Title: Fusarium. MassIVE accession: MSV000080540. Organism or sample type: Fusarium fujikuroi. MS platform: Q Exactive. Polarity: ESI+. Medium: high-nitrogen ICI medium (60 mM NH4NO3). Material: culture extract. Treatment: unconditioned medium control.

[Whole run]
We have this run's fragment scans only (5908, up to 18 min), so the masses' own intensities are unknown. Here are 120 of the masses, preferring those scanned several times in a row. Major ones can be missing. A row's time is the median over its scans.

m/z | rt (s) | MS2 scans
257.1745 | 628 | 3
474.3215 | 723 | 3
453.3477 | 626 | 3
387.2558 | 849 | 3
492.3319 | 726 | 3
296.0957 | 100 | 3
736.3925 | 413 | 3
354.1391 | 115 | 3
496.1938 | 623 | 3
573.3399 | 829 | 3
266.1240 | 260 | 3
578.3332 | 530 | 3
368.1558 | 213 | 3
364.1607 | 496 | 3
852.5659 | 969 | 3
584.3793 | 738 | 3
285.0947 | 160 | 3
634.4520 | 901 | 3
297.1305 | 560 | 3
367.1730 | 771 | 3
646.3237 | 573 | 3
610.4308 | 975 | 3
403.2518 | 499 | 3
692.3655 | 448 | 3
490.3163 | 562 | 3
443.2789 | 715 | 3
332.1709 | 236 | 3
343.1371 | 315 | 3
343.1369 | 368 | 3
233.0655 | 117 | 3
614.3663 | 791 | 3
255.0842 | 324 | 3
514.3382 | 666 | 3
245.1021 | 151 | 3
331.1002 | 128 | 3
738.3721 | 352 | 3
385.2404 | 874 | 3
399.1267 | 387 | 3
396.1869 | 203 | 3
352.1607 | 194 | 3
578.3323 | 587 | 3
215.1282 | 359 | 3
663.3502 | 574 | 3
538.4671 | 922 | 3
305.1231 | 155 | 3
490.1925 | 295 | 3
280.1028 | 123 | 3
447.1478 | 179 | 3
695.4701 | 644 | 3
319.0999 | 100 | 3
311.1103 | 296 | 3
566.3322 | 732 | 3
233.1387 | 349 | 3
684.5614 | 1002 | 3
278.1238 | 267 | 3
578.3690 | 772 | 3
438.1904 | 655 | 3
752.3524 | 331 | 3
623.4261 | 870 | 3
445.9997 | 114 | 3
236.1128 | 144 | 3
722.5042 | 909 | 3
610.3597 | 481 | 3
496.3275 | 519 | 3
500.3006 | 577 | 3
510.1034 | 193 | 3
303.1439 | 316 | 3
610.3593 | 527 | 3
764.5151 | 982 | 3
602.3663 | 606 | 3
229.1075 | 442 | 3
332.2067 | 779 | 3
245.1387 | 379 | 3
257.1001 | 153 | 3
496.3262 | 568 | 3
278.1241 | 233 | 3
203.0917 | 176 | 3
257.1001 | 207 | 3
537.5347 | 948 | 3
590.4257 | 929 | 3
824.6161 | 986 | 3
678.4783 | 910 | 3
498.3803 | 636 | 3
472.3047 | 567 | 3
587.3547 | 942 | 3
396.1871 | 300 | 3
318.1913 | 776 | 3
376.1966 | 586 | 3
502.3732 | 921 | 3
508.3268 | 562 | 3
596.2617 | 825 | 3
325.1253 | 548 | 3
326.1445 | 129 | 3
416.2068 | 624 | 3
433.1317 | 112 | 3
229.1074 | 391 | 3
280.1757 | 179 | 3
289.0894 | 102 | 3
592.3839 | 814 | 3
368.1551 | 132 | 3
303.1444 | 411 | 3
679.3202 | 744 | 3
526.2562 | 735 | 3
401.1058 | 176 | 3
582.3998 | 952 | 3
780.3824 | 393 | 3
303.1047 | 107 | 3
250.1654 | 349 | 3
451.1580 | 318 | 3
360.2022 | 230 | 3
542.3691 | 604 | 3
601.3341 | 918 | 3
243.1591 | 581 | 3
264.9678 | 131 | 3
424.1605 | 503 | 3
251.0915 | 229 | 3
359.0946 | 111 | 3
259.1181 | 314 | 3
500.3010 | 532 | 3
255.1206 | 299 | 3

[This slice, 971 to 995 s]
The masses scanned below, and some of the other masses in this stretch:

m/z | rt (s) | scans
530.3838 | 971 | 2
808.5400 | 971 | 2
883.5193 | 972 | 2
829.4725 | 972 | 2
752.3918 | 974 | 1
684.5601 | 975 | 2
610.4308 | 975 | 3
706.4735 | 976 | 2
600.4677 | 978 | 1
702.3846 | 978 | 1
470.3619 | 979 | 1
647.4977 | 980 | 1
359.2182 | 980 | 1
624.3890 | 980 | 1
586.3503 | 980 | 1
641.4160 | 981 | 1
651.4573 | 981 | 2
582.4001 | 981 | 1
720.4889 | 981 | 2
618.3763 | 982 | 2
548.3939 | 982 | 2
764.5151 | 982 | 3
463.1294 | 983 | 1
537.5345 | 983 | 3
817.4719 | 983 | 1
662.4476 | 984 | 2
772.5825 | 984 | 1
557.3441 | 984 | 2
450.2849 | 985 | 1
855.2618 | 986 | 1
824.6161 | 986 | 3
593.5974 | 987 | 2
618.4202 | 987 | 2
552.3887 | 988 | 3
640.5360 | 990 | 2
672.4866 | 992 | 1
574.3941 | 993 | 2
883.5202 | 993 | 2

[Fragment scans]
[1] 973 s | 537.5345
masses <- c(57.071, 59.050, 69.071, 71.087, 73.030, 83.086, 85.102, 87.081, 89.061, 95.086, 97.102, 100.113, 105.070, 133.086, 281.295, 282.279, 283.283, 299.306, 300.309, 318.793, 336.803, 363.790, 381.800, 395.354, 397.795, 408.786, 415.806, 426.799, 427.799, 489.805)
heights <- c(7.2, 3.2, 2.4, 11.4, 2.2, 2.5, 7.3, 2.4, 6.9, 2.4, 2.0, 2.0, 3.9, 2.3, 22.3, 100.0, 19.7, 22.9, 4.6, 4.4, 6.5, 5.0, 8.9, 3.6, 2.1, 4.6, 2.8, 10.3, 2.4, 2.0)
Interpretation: [M+H]+ of C34H68N2O2; a weak lead is N-[2-(hexadecanoylamino)ethyl]hexadecanamide, CCCCCCCCCCCCCCCC(=O)NCCNC(=O)CCCCCCCCCCCCCCC or something close to it. Confidence 0.63. Class: Fatty Acyls.

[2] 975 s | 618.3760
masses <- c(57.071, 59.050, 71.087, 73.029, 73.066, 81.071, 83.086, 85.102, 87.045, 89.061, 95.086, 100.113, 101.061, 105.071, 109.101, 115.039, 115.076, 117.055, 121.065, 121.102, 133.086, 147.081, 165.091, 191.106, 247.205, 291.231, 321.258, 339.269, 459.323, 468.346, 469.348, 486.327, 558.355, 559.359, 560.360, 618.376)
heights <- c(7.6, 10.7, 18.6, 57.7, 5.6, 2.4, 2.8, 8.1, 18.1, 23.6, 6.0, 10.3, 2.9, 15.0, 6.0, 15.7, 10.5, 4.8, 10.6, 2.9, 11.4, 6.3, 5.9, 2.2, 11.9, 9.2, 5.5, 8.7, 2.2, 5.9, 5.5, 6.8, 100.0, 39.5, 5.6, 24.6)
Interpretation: Precursor loses C2H4O2 to 558.355. Ion C36H53NNaO6+, likely [M+Na]+ of C36H53NO6; structure open. Confidence 0.88. Class: Steroids and steroid derivatives. Another ion of the same compound would help confirm this.

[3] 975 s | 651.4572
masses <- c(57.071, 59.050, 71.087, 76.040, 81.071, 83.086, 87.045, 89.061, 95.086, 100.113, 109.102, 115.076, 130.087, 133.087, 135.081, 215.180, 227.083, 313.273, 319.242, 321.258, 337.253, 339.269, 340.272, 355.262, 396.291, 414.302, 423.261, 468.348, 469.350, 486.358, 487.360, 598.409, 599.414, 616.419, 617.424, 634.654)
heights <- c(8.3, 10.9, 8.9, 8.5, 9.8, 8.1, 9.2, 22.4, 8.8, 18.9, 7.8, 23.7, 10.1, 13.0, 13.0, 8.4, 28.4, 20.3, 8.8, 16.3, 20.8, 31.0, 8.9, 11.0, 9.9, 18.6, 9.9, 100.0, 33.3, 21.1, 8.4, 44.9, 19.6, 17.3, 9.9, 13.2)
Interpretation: Assigned product ions: 598.409 C36H56NO6+, 339.269 C24H35O+. Ion formula probably C36H63N2O8+. Confidence 0.54.

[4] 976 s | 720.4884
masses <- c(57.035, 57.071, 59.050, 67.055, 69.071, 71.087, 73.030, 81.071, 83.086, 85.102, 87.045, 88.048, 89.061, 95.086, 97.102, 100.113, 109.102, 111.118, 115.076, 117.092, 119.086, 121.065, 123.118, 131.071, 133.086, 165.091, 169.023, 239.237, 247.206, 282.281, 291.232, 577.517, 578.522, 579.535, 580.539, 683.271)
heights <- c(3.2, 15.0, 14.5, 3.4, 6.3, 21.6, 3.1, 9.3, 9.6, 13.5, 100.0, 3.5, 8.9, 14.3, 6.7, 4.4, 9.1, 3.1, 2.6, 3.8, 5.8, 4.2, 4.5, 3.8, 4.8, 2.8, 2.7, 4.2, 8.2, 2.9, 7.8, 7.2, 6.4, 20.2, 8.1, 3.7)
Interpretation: Assigned product ions: 87.045 C4H7O2+, 71.087 C5H11+. Ion C37H70NO12+, likely [M+NH4]+ of C37H66O12; structure open. Confidence 0.87.
Structure candidates for C37H66O12 [M+NH4]+, most likely first:
  CCCCCCCCCc1ccc(OCCOCCOCCOCCOCCOCCOCCOCCOCCOCCOC(C)=O)cc1, p=0.14
  CCCCCCCCCc1ccc(OCCOCCOCCOCCOCCOCCOCCOCCOCCOCCC(=O)OC)cc1, p=0.12
  not listed, p=0.74

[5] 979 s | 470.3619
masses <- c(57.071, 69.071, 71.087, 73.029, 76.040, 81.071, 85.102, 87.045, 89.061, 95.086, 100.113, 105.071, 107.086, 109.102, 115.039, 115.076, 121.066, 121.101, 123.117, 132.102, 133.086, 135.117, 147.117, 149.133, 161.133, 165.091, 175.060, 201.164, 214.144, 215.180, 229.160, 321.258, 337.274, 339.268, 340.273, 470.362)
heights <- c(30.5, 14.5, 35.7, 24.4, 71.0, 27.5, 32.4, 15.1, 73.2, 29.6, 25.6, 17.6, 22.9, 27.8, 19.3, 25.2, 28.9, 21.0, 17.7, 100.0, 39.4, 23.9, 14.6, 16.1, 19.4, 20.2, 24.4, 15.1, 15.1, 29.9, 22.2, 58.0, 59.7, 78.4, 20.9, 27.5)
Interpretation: Peaks explained: 339.268 C24H35O+, 337.274 C21H37O3+, 132.102 C6H14NO2+, 76.040 C2H6NO2+. Ion C30H48NO3+, likely [M+H-2H2O]+ of C30H51NO5; structure open. Confidence 0.85. Class: Steroids and steroid derivatives.

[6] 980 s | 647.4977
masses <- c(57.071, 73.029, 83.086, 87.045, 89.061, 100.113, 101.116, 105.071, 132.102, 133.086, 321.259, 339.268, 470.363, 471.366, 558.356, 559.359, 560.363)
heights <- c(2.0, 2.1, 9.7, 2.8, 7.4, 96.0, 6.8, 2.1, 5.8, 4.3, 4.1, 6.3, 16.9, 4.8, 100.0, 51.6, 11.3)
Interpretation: By mass alone: 100.113 C6H14N+, 89.061 C4H9O2+, 83.086 C6H11+.

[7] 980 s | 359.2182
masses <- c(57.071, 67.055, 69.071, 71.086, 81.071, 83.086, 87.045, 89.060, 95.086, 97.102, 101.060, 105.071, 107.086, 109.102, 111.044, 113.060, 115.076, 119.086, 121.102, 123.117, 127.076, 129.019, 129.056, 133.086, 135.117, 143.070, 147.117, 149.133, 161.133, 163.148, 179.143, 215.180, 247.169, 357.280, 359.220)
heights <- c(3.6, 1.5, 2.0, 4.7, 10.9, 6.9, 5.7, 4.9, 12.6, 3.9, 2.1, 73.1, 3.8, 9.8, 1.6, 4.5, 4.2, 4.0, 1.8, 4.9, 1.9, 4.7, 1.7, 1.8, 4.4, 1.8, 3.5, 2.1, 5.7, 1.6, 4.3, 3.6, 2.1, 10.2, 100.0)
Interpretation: Assigned ions: 109.102 C8H13+, 105.071 C8H9+, 95.086 C7H11+, 81.071 C6H9+. Ion C20H32NaO4+, likely [M+Na]+ of C20H32O4; structure open. Confidence 0.96.

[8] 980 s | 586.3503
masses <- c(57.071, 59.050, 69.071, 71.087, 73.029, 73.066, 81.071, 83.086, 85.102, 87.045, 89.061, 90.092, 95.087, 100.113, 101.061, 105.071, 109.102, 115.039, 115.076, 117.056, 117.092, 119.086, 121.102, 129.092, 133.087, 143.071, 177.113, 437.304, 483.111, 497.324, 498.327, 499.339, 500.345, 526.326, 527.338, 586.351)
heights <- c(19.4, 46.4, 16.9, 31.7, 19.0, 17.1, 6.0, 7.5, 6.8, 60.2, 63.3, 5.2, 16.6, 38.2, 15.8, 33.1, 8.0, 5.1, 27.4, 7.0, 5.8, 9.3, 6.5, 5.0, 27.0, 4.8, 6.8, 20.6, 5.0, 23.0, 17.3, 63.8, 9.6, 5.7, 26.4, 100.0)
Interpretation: Ion C32H53KNO6+, likely [M+K]+ of C32H53NO6; structure open. Another ion of the same compound would help confirm this. Confidence 0.79.

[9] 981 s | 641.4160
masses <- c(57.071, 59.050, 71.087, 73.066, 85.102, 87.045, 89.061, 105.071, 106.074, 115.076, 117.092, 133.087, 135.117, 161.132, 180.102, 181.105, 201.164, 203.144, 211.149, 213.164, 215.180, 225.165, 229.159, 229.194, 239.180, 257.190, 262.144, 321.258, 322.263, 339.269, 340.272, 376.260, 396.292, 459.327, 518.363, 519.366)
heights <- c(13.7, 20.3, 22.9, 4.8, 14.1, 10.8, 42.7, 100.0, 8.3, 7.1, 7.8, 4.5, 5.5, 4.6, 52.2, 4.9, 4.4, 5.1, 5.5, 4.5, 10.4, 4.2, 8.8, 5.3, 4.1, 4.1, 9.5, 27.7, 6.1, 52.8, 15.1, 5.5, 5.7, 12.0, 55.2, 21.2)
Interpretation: By mass alone: 105.071 C8H9+, 89.061 C4H9O2+, 87.045 C4H7O2+, 85.102 C6H13+, 71.087 C5H11+. Commonly read as 89.061 (polyethylene glycol unit), though other structures fit.

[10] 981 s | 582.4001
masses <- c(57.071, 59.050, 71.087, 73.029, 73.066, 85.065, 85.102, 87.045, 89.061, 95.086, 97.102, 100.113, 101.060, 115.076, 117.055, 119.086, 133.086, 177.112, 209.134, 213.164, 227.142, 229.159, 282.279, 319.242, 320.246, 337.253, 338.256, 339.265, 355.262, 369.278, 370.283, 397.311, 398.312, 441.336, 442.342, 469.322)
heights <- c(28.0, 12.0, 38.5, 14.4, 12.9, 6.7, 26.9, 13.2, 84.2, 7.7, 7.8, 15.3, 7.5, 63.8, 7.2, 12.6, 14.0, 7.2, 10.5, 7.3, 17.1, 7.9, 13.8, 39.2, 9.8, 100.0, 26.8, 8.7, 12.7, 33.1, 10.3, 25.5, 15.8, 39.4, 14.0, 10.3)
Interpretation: By mass alone: 100.113 C6H14N+, 89.061 C4H9O2+, 85.102 C6H13+, 71.087 C5H11+, 57.071 C4H9+. Commonly read as 89.061 (polyethylene glycol unit), though other structures fit.

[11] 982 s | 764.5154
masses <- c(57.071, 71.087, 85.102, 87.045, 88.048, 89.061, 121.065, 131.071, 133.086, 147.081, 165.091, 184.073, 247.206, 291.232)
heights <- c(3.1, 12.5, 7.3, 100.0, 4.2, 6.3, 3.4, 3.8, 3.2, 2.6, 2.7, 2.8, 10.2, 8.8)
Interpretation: Peaks explained: 87.045 C4H7O2+, 71.087 C5H11+. Tentatively CCCCCCCCCc1ccc(OCCOCCOCCOCCOCCOCCOCCOCCOCCOCCOCCOC(C)=O)cc1 (C39H70O13, [M+NH4]+). Confidence 0.66. Class: Phenol ethers.
Structure candidates for C39H70O13 [M+NH4]+, most likely first:
  CCCCCCCCCc1ccc(OCCOCCOCCOCCOCCOCCOCCOCCOCCOCCOCCOC(C)=O)cc1, p=0.66
  not listed, p=0.34

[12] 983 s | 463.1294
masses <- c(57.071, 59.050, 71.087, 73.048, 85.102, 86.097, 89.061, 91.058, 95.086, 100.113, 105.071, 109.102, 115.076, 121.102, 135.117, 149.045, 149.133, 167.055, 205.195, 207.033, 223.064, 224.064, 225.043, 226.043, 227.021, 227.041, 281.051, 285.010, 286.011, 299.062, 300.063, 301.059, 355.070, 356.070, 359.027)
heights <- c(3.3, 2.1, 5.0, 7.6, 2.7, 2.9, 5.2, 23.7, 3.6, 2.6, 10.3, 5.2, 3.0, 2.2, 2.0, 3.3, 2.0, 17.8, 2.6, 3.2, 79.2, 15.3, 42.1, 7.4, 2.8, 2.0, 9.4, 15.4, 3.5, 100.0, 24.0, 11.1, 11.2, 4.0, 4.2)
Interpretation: Likely siloxane background ion. Confidence 0.92.

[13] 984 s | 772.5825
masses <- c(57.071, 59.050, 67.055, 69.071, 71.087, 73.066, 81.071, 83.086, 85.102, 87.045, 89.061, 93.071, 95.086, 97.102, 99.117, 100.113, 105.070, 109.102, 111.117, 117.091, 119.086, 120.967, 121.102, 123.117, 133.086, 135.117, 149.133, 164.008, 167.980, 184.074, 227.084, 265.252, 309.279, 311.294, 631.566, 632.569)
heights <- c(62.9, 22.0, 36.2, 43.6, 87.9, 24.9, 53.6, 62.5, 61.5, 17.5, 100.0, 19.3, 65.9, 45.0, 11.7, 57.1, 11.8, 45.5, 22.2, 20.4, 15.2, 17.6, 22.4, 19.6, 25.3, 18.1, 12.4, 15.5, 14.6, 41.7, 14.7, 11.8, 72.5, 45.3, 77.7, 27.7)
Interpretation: Peaks explained: 631.566 C41H75O4+, 71.087 C5H11+. Ion formula C43H83NO8P+; adduct and structure open. Confidence 0.92. Class: Glycerophospholipids.

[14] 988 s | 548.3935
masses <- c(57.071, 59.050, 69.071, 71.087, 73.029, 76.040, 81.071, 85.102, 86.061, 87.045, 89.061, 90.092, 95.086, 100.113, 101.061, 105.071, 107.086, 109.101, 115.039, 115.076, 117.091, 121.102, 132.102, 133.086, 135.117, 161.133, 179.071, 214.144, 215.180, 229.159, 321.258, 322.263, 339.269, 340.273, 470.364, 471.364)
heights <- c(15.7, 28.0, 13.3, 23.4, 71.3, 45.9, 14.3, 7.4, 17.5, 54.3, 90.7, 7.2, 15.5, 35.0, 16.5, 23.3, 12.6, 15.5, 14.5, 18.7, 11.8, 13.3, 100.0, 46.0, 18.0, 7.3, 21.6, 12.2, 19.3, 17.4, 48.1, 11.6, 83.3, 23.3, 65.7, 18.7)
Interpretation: Comes out with scan 8, and the two masses fit one molecule, C32H53NO6, as [M+K]+ there and [M+H]+ here. That would make the ion C32H54NO6+.

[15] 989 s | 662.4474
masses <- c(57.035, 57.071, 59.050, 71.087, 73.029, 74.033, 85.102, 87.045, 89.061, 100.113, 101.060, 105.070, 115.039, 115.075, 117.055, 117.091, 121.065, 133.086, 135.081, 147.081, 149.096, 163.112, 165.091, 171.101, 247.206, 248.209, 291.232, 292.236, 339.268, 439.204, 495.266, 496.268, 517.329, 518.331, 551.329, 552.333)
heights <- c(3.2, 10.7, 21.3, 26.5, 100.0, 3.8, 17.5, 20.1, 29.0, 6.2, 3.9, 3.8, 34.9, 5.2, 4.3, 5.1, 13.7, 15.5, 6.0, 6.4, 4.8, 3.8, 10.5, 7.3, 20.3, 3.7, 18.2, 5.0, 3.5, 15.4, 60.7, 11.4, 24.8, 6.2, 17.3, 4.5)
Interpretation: Peaks explained: 115.039 C5H7O3+, 89.061 C4H9O2+, 73.029 C3H5O2+. Ion formula C34H64NO11+; adduct and structure open. Confidence 0.98. Class: Benzene and substituted derivatives.

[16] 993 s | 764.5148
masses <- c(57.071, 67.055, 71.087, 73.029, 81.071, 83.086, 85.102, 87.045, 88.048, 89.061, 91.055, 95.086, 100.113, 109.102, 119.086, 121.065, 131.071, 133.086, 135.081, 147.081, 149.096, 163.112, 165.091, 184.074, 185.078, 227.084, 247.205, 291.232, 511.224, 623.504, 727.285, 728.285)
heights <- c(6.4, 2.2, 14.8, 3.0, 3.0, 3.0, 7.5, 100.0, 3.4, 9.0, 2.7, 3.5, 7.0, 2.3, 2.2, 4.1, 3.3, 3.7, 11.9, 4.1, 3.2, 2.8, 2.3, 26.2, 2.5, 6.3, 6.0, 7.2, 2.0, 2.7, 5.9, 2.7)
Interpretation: Fragments: 291.232 C19H31O2+, 135.081 C9H11O+, 89.061 C4H9O2+, 87.045 C4H7O2+, 85.102 C6H13+, 71.087 C5H11+. Ion formula probably C39H74NO13+. Confidence 0.68.
Structure candidates for C39H70O13 [M+NH4]+, most likely first:
  CCCCCCCCCc1ccc(OCCOCCOCCOCCOCCOCCOCCOCCOCCOCCOCCOC(C)=O)cc1, p=0.47
  not listed, p=0.53

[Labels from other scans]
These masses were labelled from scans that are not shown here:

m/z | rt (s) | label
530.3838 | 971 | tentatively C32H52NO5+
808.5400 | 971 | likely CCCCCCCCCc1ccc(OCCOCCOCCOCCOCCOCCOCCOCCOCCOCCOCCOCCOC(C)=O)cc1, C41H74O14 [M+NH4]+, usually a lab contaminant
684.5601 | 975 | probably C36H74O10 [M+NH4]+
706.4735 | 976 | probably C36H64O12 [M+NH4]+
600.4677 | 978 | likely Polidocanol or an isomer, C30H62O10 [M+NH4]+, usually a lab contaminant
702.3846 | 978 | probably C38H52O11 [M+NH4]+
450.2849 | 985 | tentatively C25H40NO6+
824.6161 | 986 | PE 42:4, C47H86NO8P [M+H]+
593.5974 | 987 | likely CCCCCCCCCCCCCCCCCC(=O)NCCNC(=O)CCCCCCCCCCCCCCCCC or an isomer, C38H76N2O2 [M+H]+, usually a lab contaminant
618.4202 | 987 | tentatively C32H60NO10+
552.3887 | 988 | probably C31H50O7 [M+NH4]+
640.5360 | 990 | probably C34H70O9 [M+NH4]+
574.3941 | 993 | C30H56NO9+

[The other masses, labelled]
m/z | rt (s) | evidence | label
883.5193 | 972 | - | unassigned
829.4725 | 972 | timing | probably [M+K]+ of the molecule that gives 808.5400 (C41H74O14), usually a lab contaminant
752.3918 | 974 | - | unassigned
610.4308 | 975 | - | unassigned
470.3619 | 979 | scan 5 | probably C30H51NO5 [M+H-2H2O]+
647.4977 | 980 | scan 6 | unassigned
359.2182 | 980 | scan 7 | probably C20H32O4 [M+Na]+
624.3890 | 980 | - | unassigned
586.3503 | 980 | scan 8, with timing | probably [M+K]+ of the molecule that gives 548.3939 (C32H53NO6)
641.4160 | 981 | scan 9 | unassigned
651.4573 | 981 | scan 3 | tentatively C36H63N2O8+
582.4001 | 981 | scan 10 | unassigned
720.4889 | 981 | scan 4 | probably C37H66O12 [M+NH4]+, in a PEG-type series, so probably a contaminant
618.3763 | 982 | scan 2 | probably C36H53NO6 [M+Na]+
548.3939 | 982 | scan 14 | probably C32H53NO6 [M+H]+
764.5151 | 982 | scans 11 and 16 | tentatively CCCCCCCCCc1ccc(OCCOCCOCCOCCOCCOCCOCCOCCOCCOCCOCCOC(C)=O)cc1, C39H70O13 [M+NH4]+, usually a lab contaminant
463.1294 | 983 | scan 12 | probably a siloxane background ion
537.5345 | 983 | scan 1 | tentatively N-[2-(hexadecanoylamino)ethyl]hexadecanamide or an isomer, C34H68N2O2 [M+H]+, usually a lab contaminant
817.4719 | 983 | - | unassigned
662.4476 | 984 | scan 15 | C34H64NO11+
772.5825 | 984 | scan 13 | C43H83NO8P+
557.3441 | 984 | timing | probably [M+Na]+ of the molecule that gives 552.3887 (C31H50O7)
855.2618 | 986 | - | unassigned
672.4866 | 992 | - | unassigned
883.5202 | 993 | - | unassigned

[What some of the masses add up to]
- At 971 s, 2 masses probably come from one molecule, likely CCCCCCCCCc1ccc(OCCOCCOCCOCCOCCOCCOCCOCCOCCOCCOCCOCCOC(C)=O)cc1 (C41H74O14), usually a lab contaminant: 808.5400 [M+NH4]+ and 829.4725 [M+K]+.
- At 982 s, 2 masses probably come from one molecule, C32H53NO6: 548.3939 [M+H]+ and 586.3503 [M+K]+.
- At 988 s, 2 masses probably come from one molecule, C31H50O7: 552.3887 [M+NH4]+ and 557.3441 [M+Na]+.